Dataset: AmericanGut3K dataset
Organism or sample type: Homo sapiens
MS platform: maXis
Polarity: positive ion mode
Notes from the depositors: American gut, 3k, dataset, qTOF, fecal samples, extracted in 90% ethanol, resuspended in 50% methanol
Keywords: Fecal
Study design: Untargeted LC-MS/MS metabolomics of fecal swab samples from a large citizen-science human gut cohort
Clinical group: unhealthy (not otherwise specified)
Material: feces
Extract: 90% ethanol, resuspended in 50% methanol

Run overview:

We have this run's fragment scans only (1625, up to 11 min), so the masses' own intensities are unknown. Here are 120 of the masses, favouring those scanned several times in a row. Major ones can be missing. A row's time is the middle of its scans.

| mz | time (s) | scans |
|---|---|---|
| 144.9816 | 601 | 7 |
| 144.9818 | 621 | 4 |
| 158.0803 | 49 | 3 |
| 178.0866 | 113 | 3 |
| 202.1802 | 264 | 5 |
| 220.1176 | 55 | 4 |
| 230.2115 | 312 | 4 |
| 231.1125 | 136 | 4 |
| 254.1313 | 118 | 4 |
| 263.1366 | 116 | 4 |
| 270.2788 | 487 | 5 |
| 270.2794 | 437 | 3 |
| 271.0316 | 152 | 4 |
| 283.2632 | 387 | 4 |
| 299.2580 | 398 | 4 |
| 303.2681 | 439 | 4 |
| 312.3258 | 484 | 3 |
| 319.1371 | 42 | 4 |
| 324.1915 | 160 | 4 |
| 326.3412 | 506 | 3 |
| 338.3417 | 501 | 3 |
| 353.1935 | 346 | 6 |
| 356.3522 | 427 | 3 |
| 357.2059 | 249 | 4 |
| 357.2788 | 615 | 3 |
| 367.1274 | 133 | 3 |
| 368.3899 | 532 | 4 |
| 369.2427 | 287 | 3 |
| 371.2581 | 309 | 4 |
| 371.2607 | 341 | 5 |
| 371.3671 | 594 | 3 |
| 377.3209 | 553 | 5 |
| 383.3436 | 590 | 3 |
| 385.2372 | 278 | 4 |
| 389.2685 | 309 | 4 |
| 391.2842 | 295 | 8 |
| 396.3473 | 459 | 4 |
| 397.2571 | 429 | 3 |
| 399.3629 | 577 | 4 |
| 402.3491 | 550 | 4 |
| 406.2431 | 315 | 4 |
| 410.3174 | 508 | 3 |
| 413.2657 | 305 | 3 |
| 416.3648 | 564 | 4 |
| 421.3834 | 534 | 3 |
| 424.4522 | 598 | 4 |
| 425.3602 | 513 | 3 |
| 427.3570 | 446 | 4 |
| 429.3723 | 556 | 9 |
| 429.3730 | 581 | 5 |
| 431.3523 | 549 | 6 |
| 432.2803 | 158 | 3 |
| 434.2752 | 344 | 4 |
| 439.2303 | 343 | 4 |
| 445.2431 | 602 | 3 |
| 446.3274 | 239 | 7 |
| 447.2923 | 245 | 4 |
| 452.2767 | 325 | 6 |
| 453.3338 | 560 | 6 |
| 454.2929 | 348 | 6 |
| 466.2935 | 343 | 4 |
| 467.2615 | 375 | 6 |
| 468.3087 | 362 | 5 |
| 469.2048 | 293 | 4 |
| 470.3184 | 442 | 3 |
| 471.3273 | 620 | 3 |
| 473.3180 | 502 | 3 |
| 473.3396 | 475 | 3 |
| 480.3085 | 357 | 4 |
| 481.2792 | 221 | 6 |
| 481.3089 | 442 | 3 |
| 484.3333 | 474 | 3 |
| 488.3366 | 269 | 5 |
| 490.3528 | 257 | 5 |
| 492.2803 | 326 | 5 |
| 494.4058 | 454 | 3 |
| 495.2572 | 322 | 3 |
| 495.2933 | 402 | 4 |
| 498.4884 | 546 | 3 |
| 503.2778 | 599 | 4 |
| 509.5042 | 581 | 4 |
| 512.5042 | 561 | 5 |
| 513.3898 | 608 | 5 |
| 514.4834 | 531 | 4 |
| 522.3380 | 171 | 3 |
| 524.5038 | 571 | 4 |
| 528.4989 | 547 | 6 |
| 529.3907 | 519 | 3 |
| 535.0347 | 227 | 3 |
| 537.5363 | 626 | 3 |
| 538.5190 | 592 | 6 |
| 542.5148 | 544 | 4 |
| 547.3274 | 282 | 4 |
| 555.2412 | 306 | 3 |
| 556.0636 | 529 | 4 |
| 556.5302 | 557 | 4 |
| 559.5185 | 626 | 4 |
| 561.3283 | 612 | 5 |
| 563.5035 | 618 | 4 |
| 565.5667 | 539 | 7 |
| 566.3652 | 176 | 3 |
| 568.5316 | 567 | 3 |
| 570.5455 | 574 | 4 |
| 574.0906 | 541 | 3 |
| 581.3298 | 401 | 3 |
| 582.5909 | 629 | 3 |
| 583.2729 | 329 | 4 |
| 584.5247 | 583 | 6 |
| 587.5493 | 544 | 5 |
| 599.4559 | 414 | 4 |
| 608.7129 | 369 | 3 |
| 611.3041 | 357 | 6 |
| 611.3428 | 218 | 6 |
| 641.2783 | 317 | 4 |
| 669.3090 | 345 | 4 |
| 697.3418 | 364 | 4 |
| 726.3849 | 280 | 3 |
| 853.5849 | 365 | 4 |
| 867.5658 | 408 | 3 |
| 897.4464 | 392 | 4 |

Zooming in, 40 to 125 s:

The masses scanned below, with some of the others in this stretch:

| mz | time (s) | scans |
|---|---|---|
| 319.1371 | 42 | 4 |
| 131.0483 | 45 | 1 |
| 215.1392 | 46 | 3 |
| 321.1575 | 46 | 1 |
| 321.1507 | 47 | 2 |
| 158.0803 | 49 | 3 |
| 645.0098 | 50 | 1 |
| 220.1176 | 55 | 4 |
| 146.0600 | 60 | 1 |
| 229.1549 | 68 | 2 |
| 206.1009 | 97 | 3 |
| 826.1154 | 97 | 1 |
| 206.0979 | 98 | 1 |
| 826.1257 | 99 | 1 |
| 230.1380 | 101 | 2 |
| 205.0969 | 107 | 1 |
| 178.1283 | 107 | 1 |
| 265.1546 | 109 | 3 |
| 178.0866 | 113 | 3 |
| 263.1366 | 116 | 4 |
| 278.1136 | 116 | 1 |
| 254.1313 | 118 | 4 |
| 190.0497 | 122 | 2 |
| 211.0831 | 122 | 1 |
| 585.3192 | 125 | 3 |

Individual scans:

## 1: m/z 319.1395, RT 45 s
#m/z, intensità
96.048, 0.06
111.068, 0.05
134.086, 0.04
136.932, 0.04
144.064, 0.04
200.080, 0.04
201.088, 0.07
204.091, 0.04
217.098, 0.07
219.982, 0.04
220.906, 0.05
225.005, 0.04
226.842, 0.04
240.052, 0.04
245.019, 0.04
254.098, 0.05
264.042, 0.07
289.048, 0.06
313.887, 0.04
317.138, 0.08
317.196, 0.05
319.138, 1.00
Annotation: Ion formula probably C15H19N4O4+. A better scan would help confirm this.

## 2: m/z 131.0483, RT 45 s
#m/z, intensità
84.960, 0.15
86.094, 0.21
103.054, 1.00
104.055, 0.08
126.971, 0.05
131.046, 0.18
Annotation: The ion is C9H7O+. Estimated probability 1.00.
Annotated peaks: 103.054 C8H7+ (loss of CO)

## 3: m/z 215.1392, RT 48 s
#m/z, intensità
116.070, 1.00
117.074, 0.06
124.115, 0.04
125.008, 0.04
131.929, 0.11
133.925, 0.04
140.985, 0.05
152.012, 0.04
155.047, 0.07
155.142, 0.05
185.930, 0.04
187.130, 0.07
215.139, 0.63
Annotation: Ion formula probably C10H19N2O3+. Estimated probability 0.64.
Possible structures for C10H18N2O3 [M+H]+ (probability): Valylproline, CC(C)C(N)C(=O)N1CCCC1C(=O)O (27%); none of these (73%)
Annotated peaks: 215.139 precursor; 116.070 C5H10NO2+ (loss of C5H9NO)

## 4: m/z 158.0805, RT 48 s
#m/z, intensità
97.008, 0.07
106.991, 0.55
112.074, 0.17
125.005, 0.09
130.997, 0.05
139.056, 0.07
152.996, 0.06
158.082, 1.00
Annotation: Ion formula probably C7H12NO3+. A better scan would help confirm this.

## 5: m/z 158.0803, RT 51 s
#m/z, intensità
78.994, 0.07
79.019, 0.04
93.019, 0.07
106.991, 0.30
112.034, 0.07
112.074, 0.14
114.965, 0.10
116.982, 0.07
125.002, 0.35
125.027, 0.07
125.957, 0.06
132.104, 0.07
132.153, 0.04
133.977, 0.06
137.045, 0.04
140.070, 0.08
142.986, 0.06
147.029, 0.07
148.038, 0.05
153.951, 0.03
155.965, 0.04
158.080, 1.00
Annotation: The ion is C7H12NO3+. A better scan would help confirm this.

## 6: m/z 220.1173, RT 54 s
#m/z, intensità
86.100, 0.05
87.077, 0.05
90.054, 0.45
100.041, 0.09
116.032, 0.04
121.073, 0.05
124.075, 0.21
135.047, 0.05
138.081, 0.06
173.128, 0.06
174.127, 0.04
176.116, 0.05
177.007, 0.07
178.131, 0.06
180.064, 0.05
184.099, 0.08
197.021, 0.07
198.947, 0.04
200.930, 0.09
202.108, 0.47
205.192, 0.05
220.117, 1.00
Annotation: C9H18NO5+; most likely C9H17NO5 as [M+H]+. No structure assigned. Estimated probability 0.89.
Possible structures for C9H17NO5 [M+H]+ (probability): pantothenic acid, CC(C)(CO)C(O)C(=O)NCCC(=O)O (43%); none of these (57%)
Annotated peaks: 220.117 precursor; 202.108 C9H16NO4+ (loss of H2O); 124.075 C7H10NO+; 90.054 C3H8NO2+

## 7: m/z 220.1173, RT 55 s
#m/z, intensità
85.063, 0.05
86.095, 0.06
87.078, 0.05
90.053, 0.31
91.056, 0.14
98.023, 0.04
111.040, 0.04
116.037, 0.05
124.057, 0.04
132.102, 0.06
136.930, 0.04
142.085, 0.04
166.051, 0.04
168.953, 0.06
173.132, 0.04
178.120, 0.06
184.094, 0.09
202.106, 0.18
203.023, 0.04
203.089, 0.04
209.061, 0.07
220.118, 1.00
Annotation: C9H18NO5+; most likely C9H17NO5 as [M+H]+. No structure assigned.

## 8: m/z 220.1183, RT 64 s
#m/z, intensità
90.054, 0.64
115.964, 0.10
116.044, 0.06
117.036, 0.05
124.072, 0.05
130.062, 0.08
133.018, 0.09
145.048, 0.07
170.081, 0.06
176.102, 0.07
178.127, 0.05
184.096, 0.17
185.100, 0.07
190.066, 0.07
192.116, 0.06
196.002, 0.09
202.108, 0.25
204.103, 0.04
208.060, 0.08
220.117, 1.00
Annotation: Tentatively pantothenic acid, CC(C)(CO)C(O)C(=O)NCCC(=O)O or a related isomer (C9H17NO5, [M+H]+). Estimated probability 0.63.
Possible structures for C9H17NO5 [M+H]+ (probability): pantothenic acid, CC(C)(CO)C(O)C(=O)NCCC(=O)O (43%); none of these (57%)
Annotated peaks: 220.117 precursor; 202.108 C9H16NO4+ (loss of H2O); 184.096 C9H14NO3+ (loss of 2 H2O); 170.081 C8H12NO3+; 90.054 C3H8NO2+

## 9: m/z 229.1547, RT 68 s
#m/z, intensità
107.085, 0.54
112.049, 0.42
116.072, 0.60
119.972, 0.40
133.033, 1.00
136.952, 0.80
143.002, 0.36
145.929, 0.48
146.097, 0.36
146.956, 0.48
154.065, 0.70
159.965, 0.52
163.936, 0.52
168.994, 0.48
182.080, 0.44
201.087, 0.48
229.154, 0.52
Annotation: The ion is C11H21N2O3+. A better scan would help confirm this. Much of the strong signal is not assigned to this ion.

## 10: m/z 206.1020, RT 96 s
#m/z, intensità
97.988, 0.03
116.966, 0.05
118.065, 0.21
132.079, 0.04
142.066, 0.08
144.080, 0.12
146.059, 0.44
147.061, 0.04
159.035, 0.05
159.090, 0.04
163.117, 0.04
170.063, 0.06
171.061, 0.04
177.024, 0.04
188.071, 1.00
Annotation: Formula: undetermined. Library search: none.

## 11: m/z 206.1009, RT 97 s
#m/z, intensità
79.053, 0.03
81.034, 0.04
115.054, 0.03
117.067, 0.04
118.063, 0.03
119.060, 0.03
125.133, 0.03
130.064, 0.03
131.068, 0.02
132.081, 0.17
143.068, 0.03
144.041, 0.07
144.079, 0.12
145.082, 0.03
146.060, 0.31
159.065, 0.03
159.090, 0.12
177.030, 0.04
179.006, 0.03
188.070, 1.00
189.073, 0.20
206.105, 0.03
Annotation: [M+H]+ of C11H12N2O2, probably Tryptophan, NC(Cc1c[nH]c2ccccc12)C(=O)O. What was isolated is the M+1 isotope of that ion. Estimated probability 0.84.

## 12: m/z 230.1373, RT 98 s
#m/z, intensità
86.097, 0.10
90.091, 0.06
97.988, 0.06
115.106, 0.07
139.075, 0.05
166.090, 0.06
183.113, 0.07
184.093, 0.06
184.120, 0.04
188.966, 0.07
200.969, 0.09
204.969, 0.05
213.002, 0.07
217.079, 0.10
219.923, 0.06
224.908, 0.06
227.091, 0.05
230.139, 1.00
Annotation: Ion formula probably C11H20NO4+. A better scan would help confirm this.

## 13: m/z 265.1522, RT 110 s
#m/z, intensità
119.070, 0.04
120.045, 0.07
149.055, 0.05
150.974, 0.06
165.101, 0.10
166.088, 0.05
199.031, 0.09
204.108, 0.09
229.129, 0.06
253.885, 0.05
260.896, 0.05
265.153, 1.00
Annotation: Ion formula probably C12H22N2NaO3+. This ion alone may not settle the call.

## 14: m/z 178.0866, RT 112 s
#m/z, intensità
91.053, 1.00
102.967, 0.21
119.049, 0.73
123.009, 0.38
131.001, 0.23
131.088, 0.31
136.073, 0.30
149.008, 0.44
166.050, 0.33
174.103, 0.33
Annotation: The ion is C10H12NO2+.

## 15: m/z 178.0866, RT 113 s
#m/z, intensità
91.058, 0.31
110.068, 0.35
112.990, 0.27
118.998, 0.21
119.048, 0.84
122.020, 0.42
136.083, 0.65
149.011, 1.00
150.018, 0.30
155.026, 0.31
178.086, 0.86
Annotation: The ion is C10H12NO2+.

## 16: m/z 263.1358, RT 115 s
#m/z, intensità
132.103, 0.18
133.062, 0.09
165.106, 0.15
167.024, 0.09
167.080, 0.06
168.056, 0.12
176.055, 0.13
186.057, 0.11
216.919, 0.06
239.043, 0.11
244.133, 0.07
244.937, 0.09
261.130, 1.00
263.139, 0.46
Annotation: Ion formula probably C12H20N2NaO3+. This ion alone may not settle the call.

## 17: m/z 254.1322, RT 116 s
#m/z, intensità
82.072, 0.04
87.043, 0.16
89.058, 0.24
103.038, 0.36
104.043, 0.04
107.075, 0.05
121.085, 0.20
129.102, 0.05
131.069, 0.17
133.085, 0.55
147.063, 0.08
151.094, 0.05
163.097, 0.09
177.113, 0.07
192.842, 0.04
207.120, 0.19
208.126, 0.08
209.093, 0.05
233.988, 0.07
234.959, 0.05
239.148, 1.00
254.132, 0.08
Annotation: By mass alone: 121.085 C5H13O3+, 87.043 C4H7O2+. Formula: undetermined. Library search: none.

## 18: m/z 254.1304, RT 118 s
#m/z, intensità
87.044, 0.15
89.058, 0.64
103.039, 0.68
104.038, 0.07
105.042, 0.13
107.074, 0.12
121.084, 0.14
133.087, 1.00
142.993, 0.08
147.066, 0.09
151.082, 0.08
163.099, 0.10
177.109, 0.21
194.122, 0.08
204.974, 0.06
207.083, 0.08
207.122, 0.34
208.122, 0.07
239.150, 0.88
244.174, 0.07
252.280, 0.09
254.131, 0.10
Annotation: Formula: undetermined. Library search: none.

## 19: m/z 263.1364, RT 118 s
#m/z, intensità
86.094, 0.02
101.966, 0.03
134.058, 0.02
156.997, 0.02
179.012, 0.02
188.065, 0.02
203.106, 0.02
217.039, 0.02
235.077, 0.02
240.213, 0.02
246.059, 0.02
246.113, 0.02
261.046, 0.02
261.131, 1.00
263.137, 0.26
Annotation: Ion formula probably C12H20N2NaO3+. This ion alone may not settle the call.

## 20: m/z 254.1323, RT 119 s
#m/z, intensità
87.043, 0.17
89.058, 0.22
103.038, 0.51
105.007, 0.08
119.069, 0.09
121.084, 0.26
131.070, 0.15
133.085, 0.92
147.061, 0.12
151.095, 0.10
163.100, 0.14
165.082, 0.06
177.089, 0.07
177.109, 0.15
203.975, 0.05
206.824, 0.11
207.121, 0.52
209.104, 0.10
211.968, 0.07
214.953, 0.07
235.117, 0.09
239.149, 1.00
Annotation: Likely magnesium adduct ion: MgC8H21N3O3Na+. Estimated probability 0.52.

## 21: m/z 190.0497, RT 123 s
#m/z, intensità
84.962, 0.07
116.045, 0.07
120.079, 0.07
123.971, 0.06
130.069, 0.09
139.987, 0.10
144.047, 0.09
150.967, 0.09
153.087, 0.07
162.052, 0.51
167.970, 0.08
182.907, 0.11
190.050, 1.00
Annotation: The ion is C10H8NO3+.

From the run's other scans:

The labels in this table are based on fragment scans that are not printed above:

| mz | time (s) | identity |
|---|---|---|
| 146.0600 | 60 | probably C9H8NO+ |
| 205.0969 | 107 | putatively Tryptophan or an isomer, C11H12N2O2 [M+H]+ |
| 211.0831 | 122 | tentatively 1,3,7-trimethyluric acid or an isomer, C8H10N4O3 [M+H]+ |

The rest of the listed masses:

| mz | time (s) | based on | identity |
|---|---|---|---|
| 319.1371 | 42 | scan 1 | tentatively C15H19N4O4+ |
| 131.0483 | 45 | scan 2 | C9H7O+ |
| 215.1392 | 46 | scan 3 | tentatively C10H19N2O3+ |
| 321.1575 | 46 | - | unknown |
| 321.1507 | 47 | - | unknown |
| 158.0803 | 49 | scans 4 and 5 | tentatively C7H12NO3+ |
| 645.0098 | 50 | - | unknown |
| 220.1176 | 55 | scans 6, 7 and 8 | tentatively pantothenic acid or an isomer, C9H17NO5 [M+H]+ |
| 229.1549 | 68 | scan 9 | probably C11H21N2O3+ (the spectrum may be mixed) |
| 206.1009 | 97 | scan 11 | perhaps an isotope peak of C11H13N2O2+ |
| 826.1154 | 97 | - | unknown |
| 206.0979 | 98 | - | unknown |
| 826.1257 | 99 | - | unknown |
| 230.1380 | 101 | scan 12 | tentatively C11H20NO4+ |
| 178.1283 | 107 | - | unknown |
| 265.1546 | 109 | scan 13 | tentatively C12H22N2NaO3+ |
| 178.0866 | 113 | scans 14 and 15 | probably C10H12NO2+ |
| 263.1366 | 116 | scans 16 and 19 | tentatively C12H20N2NaO3+ |
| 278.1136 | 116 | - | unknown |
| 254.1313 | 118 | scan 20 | probably a magnesium adduct ion |
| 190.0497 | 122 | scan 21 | probably C10H8NO3+ |
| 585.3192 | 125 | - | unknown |